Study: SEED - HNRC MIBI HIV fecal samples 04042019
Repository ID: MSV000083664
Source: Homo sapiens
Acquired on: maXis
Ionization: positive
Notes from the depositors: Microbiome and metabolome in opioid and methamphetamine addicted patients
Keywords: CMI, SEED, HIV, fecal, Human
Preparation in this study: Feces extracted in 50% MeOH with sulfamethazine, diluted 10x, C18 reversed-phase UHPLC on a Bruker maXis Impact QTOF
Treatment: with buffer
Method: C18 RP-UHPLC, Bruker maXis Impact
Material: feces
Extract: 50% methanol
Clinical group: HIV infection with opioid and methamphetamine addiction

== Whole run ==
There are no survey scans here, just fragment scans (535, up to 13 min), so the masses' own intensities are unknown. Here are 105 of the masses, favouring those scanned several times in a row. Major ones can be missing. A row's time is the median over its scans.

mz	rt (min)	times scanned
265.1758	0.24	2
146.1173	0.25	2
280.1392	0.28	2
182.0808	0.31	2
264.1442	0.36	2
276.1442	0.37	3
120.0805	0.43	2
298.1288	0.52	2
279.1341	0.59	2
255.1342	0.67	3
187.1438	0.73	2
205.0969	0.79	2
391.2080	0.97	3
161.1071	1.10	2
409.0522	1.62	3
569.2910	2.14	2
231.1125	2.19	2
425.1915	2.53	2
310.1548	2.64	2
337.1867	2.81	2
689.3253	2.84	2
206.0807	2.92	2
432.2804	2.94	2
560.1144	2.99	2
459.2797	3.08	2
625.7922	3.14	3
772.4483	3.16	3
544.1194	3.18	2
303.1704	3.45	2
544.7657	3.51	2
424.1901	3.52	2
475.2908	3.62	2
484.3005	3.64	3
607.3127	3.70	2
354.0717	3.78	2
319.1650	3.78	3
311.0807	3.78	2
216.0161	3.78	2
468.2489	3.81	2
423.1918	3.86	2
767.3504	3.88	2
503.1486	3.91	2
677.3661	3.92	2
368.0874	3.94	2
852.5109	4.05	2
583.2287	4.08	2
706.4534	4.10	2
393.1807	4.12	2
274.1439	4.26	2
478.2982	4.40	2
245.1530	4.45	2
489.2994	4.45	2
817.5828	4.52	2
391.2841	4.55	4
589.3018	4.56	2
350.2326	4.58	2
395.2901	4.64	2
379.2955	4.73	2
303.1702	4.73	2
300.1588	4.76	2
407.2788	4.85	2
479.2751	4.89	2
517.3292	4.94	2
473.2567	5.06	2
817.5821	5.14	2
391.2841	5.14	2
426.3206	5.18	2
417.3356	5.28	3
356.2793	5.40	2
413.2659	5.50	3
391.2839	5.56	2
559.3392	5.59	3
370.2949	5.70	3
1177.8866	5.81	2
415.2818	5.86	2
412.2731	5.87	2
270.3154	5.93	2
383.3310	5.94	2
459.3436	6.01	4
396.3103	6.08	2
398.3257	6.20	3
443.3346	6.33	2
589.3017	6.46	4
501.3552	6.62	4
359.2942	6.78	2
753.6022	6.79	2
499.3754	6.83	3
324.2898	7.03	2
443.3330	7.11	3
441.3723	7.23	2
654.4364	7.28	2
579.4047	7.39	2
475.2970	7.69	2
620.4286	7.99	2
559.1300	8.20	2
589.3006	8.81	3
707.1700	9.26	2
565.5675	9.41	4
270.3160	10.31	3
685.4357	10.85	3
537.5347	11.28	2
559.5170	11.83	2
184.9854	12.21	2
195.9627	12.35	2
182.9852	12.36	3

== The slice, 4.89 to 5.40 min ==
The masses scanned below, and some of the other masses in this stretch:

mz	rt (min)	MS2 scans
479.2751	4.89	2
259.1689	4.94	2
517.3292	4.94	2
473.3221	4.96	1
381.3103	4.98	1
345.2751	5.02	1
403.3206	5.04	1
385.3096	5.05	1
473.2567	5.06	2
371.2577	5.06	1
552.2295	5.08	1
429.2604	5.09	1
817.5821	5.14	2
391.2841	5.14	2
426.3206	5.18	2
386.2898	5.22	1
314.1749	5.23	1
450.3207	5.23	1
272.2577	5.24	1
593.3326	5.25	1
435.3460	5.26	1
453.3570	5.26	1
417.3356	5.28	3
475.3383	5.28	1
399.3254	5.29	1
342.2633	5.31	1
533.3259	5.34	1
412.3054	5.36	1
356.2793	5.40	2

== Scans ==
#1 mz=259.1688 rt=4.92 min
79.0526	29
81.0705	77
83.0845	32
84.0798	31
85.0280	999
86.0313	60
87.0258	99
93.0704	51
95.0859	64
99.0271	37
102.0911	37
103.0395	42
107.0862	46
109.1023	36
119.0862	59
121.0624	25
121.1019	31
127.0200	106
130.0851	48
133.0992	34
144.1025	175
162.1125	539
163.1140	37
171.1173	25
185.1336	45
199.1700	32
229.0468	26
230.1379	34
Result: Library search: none. Formula: undetermined. By mass alone: 95.0859 C7H11+, 85.0280 C4H5O2+.

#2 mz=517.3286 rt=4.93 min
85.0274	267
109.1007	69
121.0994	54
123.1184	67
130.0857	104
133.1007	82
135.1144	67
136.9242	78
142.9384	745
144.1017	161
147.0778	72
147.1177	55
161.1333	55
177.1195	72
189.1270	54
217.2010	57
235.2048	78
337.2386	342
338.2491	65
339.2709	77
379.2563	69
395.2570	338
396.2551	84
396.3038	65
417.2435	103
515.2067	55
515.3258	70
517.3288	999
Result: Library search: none. Formula: undetermined. By mass alone: 144.1017 C7H14NO2+, 133.1007 C10H13+, 130.0857 C6H12NO2+, 109.1007 C8H13+.

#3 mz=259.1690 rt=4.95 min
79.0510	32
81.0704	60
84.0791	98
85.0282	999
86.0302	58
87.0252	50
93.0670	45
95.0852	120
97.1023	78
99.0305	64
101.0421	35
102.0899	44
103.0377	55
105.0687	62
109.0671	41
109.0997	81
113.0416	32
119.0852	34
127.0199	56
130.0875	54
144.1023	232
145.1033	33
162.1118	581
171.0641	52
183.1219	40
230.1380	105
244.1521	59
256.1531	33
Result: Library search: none. Formula: undetermined. By mass alone: 95.0852 C7H11+, 85.0282 C4H5O2+.

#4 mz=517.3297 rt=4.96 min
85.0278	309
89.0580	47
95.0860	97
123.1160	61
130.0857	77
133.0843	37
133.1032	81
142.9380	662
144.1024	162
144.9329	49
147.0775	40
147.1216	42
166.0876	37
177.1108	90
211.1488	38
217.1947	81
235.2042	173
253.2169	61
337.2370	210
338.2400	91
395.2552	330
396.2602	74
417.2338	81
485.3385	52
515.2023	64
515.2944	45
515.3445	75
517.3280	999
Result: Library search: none. Formula: undetermined. By mass alone: 130.0857 C6H12NO2+, 123.1160 C9H15+, 85.0278 C4H5O2+.

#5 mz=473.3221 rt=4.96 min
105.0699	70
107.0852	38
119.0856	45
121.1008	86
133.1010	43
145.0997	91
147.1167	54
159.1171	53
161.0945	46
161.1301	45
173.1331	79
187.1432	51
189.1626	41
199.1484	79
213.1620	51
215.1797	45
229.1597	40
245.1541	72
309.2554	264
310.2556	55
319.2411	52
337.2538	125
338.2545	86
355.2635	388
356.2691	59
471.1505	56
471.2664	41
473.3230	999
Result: Best ion formula, uncertain: C27H46NaO5+. Another ion of the same compound would help confirm this. Estimated probability 0.54.
Peak formulas, by exact mass:
473.3230: C27H46NaO5+ (precursor)
355.2635: C24H35O2+
319.2411: C24H31+
215.1797: C16H23+
199.1484: C15H19+
189.1626: C14H21+
159.1171: C12H15+
147.1167: C11H15+
133.1010: C10H13+
121.1008: C9H13+
119.0856: C9H11+
107.0852: C8H11+
105.0699: C8H9+

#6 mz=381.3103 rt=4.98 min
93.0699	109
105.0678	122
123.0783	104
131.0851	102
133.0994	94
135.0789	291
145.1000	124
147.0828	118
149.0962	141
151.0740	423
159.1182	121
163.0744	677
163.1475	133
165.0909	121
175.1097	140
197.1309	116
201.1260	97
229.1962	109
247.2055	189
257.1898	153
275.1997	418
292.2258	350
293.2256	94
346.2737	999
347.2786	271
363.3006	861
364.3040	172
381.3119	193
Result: Best ion formula, uncertain: C22H41N2O3+. Estimated probability 0.55.
Peak formulas, by exact mass:
381.3119: C22H41N2O3+ (precursor)
363.3006: C22H39N2O2+ loss of H2O
346.2737: C22H36NO2+ loss of H2O + NH3
292.2258: C18H30NO2+ loss of C4H11NO
247.2055: C17H27O+ loss of C5H14N2O2
201.1260: C14H17O+
165.0909: C10H13O2+
163.1475: C12H19+
163.0744: C10H11O2+
151.0740: C9H11O2+
149.0962: C10H13O+
145.1000: C11H13+
131.0851: C10H11+
93.0699: C7H9+

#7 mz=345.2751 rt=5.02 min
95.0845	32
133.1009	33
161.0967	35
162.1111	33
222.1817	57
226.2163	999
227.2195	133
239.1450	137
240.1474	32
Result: [M+H]+ of C18H36N2O4; a weak lead is CCCCCCCCCCCC(=O)NCCN(CCO)CC(=O)O or something close to it. Estimated probability 0.68.
Peak formulas, by exact mass:
226.2163: C14H28NO+ loss of C4H9NO3

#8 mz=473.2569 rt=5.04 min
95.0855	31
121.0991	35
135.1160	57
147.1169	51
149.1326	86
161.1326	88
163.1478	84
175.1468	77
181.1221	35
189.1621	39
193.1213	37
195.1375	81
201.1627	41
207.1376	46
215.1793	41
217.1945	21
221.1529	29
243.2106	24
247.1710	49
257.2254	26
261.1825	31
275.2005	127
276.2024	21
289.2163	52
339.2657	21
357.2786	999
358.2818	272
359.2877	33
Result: The ion is C24H41O7S+. Some main peaks are unassigned, so the spectrum may be mixed.

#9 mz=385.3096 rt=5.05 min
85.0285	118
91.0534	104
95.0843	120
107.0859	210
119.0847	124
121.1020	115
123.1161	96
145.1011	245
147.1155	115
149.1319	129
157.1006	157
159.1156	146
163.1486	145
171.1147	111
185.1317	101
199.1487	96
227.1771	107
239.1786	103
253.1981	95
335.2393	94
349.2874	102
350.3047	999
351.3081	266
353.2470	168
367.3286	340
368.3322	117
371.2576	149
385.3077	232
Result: The ion is C26H41O2+. This scan alone may not settle the call.

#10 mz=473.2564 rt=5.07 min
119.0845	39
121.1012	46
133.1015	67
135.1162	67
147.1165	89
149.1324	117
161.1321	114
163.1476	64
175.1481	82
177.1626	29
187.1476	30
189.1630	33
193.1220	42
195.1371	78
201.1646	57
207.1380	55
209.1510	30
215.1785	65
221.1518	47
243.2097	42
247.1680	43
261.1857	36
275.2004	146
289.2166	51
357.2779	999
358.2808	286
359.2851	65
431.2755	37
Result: The ion is C24H41O7S+. Some main peaks are unassigned, so the spectrum may be mixed.

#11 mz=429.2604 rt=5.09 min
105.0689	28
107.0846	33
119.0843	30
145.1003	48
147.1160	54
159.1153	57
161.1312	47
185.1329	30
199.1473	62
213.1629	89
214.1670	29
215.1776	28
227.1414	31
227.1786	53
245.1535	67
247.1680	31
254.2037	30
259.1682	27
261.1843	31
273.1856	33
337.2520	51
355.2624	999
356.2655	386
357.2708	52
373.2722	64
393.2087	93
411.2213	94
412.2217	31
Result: [M+Na]+ of C24H38O5; a weak lead is 3-Dehydrocholic acid, CC(CCC(=O)O)C1CCC2C3C(O)CC4CC(=O)CCC4(C)C3CC(O)C12C or something close to it. Another ion of the same compound would help confirm this. Estimated probability 0.63.
Peak formulas, by exact mass:
355.2624: C24H35O2+
337.2520: C24H33O+
245.1535: C16H21O2+ loss of C8H17NaO3
227.1786: C17H23+
213.1629: C16H21+
199.1473: C15H19+
161.1312: C12H17+
147.1160: C11H15+
145.1003: C11H13+

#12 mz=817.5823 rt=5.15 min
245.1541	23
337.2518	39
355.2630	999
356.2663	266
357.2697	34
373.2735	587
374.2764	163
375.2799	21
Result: The ion is C48H81O10+. Estimated probability 1.00. Class: Steroids and steroid derivatives.
Peak formulas, by exact mass:
373.2735: C24H37O3+
355.2630: C24H35O2+

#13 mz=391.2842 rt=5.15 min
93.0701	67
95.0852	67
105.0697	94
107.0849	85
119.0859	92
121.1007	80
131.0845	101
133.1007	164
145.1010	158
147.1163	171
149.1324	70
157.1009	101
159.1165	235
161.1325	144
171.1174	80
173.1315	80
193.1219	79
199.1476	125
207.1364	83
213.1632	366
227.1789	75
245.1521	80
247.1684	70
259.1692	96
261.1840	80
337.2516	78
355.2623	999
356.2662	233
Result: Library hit: cholic acid; C24H40O5; [M+H-H2O]+; CC(CCC(=O)O)C1CCC2C3C(O)CC4CC(O)CCC4(C)C3CC(O)C12C. Could also be Cygnocholic acid (CC(CCC(=O)O)C1CC(O)C2C3C(O)CC4CC(O)CCC4(C)C3CCC12C).
Peak formulas, by exact mass:
355.2623: C24H35O2+ loss of 2 H2O
337.2516: C24H33O+ loss of 3 H2O
261.1840: C17H25O2+ loss of C7H14O2
259.1692: C17H23O2+ loss of C7H16O2
247.1684: C16H23O2+ loss of C8H16O2
245.1521: C16H21O2+ loss of C8H18O2
227.1789: C17H23+ loss of C7H16O4
213.1632: C16H21+ loss of C8H18O4
207.1364: C13H19O2+ loss of C11H20O2
199.1476: C15H19+ loss of C9H20O4
193.1219: C12H17O2+ loss of C12H22O2
173.1315: C13H17+
161.1325: C12H17+
159.1165: C12H15+
157.1009: C12H13+
149.1324: C11H17+
147.1163: C11H15+
145.1010: C11H13+
133.1007: C10H13+
131.0845: C10H11+
121.1007: C9H13+
119.0859: C9H11+
107.0849: C8H11+
105.0697: C8H9+
95.0852: C7H11+

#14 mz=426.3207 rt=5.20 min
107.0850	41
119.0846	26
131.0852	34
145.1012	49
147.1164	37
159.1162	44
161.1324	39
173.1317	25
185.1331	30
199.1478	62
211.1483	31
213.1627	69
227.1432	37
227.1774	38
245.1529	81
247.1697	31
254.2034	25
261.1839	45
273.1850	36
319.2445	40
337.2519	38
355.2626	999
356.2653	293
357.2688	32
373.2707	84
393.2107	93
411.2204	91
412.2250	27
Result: Comes out with scan 13, and together they fit one molecule, C24H40O5, as [M+H-H2O]+ there and [M+NH4]+ here. Tentative: cholic acid (C24H40O5, [M+NH4]+), CC(CCC(=O)O)C1CCC2C3C(O)CC4CC(O)CCC4(C)C3CC(O)C12C, or a close isomer.
Peak formulas, by exact mass:
355.2626: C24H35O2+
337.2519: C24H33O+
227.1432: C16H19O+
213.1627: C16H21+
199.1478: C15H19+
173.1317: C13H17+
161.1324: C12H17+
159.1162: C12H15+
147.1164: C11H15+
145.1012: C11H13+
131.0852: C10H11+
119.0846: C9H11+
107.0850: C8H11+

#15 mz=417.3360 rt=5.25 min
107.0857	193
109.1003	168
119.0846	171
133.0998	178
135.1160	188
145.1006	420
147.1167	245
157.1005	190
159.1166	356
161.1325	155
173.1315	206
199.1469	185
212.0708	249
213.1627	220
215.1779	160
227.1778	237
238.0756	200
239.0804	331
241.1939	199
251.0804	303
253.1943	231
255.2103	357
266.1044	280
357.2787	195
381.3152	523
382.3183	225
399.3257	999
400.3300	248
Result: The ion is C27H45O3+. Estimated probability 1.00. Class: Steroids and steroid derivatives. May be an in-source fragment.
Peak formulas, by exact mass:
399.3257: C27H43O2+ loss of H2O
381.3152: C27H41O+ loss of 2 H2O
357.2787: C24H37O2+ loss of C3H8O
255.2103: C19H27+ loss of C8H18O3
241.1939: C18H25+ loss of C9H20O3
227.1778: C17H23+ loss of C10H22O3
215.1779: C16H23+
213.1627: C16H21+
199.1469: C15H19+
173.1315: C13H17+
161.1325: C12H17+
159.1166: C12H15+
157.1005: C12H13+
147.1167: C11H15+
145.1006: C11H13+
135.1160: C10H15+
133.0998: C10H13+
119.0846: C9H11+
109.1003: C8H13+
107.0857: C8H11+

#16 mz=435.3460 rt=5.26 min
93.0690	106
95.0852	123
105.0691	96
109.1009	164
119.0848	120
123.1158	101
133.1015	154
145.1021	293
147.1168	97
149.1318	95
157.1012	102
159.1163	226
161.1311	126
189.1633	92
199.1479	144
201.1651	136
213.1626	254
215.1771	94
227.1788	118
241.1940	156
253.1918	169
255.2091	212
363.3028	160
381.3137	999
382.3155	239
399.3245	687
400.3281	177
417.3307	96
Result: Likely Latimerol, CC(CCCC(CO)CO)C1CCC2C3C(O)CC4CC(O)CCC4(C)C3CC(O)C12C or a close isomer (C27H48O5, [M+H-H2O]+). Estimated probability 0.81.
Peak formulas, by exact mass:
399.3245: C27H43O2+ loss of 2 H2O
381.3137: C27H41O+ loss of 3 H2O
363.3028: C27H39+
227.1788: C17H23+
213.1626: C16H21+
199.1479: C15H19+
189.1633: C14H21+
161.1311: C12H17+
159.1163: C12H15+
157.1012: C12H13+
149.1318: C11H17+
147.1168: C11H15+
133.1015: C10H13+
123.1158: C9H15+
119.0848: C9H11+
109.1009: C8H13+
105.0691: C8H9+
95.0852: C7H11+
93.0690: C7H9+

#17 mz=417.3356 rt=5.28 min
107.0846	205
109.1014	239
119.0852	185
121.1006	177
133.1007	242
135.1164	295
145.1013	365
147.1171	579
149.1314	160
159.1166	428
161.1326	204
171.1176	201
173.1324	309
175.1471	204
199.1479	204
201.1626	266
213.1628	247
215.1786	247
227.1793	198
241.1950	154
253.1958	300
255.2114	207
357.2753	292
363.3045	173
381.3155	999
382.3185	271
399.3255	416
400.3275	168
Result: Appears at about the same time as scan 16, and together they fit one molecule, C27H48O5, as [M+H-H2O]+ there and [M+H-2H2O]+ here. So this ion is probably C27H45O3+.
Peak formulas, by exact mass:
399.3255: C27H43O2+ loss of H2O
381.3155: C27H41O+ loss of 2 H2O
363.3045: C27H39+ loss of 3 H2O
241.1950: C18H25+ loss of C9H20O3
227.1793: C17H23+ loss of C10H22O3
215.1786: C16H23+
213.1628: C16H21+
201.1626: C15H21+
199.1479: C15H19+
175.1471: C13H19+
173.1324: C13H17+
161.1326: C12H17+
159.1166: C12H15+
149.1314: C11H17+
147.1171: C11H15+
145.1013: C11H13+
135.1164: C10H15+
133.1007: C10H13+
121.1006: C9H13+
119.0852: C9H11+
109.1014: C8H13+
107.0846: C8H11+

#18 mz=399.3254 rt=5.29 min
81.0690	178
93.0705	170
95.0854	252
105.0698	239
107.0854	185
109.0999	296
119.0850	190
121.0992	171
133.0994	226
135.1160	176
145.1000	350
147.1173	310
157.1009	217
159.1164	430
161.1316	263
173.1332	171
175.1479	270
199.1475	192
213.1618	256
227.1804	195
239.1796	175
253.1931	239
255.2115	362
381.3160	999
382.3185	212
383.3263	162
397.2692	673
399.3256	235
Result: The ion is C27H43O2+. Estimated probability 1.00.
Peak formulas, by exact mass:
399.3256: C27H43O2+ (precursor)
239.1796: C18H23+ loss of C9H20O2
199.1475: C15H19+
175.1479: C13H19+
161.1316: C12H17+
159.1164: C12H15+
157.1009: C12H13+
147.1173: C11H15+
145.1000: C11H13+
135.1160: C10H15+
119.0850: C9H11+
109.0999: C8H13+
107.0854: C8H11+
105.0698: C8H9+
95.0854: C7H11+
93.0705: C7H9+
81.0690: C6H9+

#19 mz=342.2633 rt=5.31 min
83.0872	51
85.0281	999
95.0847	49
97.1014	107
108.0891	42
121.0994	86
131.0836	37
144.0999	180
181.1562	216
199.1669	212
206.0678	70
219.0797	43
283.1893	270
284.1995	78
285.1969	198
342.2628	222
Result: Best ion formula, uncertain: C19H36NO4+. The call may need more than this one scan. Estimated probability 0.64.
Peak formulas, by exact mass:
342.2628: C19H36NO4+ (precursor)
283.1893: C16H27O4+ loss of C3H9N
97.1014: C7H13+
95.0847: C7H11+
85.0281: C4H5O2+

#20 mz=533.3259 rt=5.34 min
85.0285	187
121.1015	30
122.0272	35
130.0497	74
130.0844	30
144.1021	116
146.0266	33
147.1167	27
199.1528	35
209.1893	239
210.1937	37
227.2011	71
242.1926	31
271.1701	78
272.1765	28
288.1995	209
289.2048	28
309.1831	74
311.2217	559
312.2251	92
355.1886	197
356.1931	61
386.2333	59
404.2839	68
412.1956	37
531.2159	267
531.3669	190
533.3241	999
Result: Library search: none. Formula: undetermined. Losses from the precursor: C5H7NO3 to 404.2839. By mass alone: 144.1021 C7H14NO2+, 130.0497 C5H8NO3+, 121.1015 C9H13+, 85.0285 C4H5O2+.

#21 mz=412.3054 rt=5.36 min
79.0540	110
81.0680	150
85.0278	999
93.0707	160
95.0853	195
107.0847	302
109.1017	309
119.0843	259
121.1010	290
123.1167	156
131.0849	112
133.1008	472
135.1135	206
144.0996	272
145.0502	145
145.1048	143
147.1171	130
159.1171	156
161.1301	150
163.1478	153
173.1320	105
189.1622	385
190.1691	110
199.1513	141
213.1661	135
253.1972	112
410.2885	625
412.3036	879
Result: The ion is C23H42NO5+. Estimated probability 0.95.
Peak formulas, by exact mass:
412.3036: C23H42NO5+ (precursor)
173.1320: C13H17+
163.1478: C12H19+
159.1171: C12H15+
147.1171: C11H15+
133.1008: C10H13+
131.0849: C10H11+
123.1167: C9H15+
121.1010: C9H13+
119.0843: C9H11+
109.1017: C8H13+
107.0847: C8H11+
95.0853: C7H11+
85.0278: C4H5O2+
79.0540: C6H7+

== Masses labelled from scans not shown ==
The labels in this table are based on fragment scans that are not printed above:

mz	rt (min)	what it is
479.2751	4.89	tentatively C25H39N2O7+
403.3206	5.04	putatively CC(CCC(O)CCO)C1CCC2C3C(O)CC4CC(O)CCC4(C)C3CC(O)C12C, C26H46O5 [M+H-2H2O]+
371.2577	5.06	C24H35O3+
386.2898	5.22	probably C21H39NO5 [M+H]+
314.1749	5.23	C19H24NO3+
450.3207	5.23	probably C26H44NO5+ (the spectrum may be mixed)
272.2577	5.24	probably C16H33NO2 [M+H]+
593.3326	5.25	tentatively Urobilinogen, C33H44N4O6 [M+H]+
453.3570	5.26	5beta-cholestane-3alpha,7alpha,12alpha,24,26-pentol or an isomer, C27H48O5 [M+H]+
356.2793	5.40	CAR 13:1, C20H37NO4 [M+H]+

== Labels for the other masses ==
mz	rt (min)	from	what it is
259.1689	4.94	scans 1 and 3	unknown
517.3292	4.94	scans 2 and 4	unknown
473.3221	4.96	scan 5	tentatively C27H46NaO5+
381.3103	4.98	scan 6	tentatively C22H41N2O3+
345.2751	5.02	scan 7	tentatively CCCCCCCCCCCC(=O)NCCN(CCO)CC(=O)O or an isomer, C18H36N2O4 [M+H]+, usually a lab contaminant
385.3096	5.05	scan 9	probably C26H41O2+
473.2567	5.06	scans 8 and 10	probably C24H41O7S+ (the spectrum may be mixed)
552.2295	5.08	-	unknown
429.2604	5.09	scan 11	tentatively 3-Dehydrocholic acid or an isomer, C24H38O5 [M+Na]+
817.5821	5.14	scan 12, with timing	probably [2M+H]+ of the molecule that gives 391.2841 (putatively cholic acid or an isomer)
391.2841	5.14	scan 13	putatively cholic acid or an isomer, C24H40O5 [M+H-H2O]+
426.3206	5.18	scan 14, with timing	probably [M+NH4]+ of the molecule that gives 391.2841 (putatively cholic acid or an isomer)
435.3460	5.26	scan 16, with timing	likely Latimerol or an isomer, C27H48O5 [M+H-H2O]+, though it may just be [M+H-H2O]+ of the molecule that gives 453.3570 (C27H48O5)
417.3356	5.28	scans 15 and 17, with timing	probably [M+H-2H2O]+ of the molecule that gives 453.3570 (C27H48O5)
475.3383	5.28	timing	probably [M+Na]+ of the molecule that gives 453.3570 (C27H48O5)
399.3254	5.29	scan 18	C27H43O2+
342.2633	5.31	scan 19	tentatively C19H36NO4+
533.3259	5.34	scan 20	unknown
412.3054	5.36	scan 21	C23H42NO5+

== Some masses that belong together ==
- At 5.14 min, 3 masses probably come from one molecule, putatively cholic acid or an isomer (C24H40O5): 391.2841 [M+H-H2O]+, 426.3206 [M+NH4]+ and 817.5821 [2M+H]+.
- At 5.26 min, 3 masses probably come from one molecule, 5beta-cholestane-3alpha,7alpha,12alpha,24,26-pentol or an isomer (C27H48O5): 453.3570 [M+H]+, 475.3383 [M+Na]+ and 417.3356 [M+H-2H2O]+.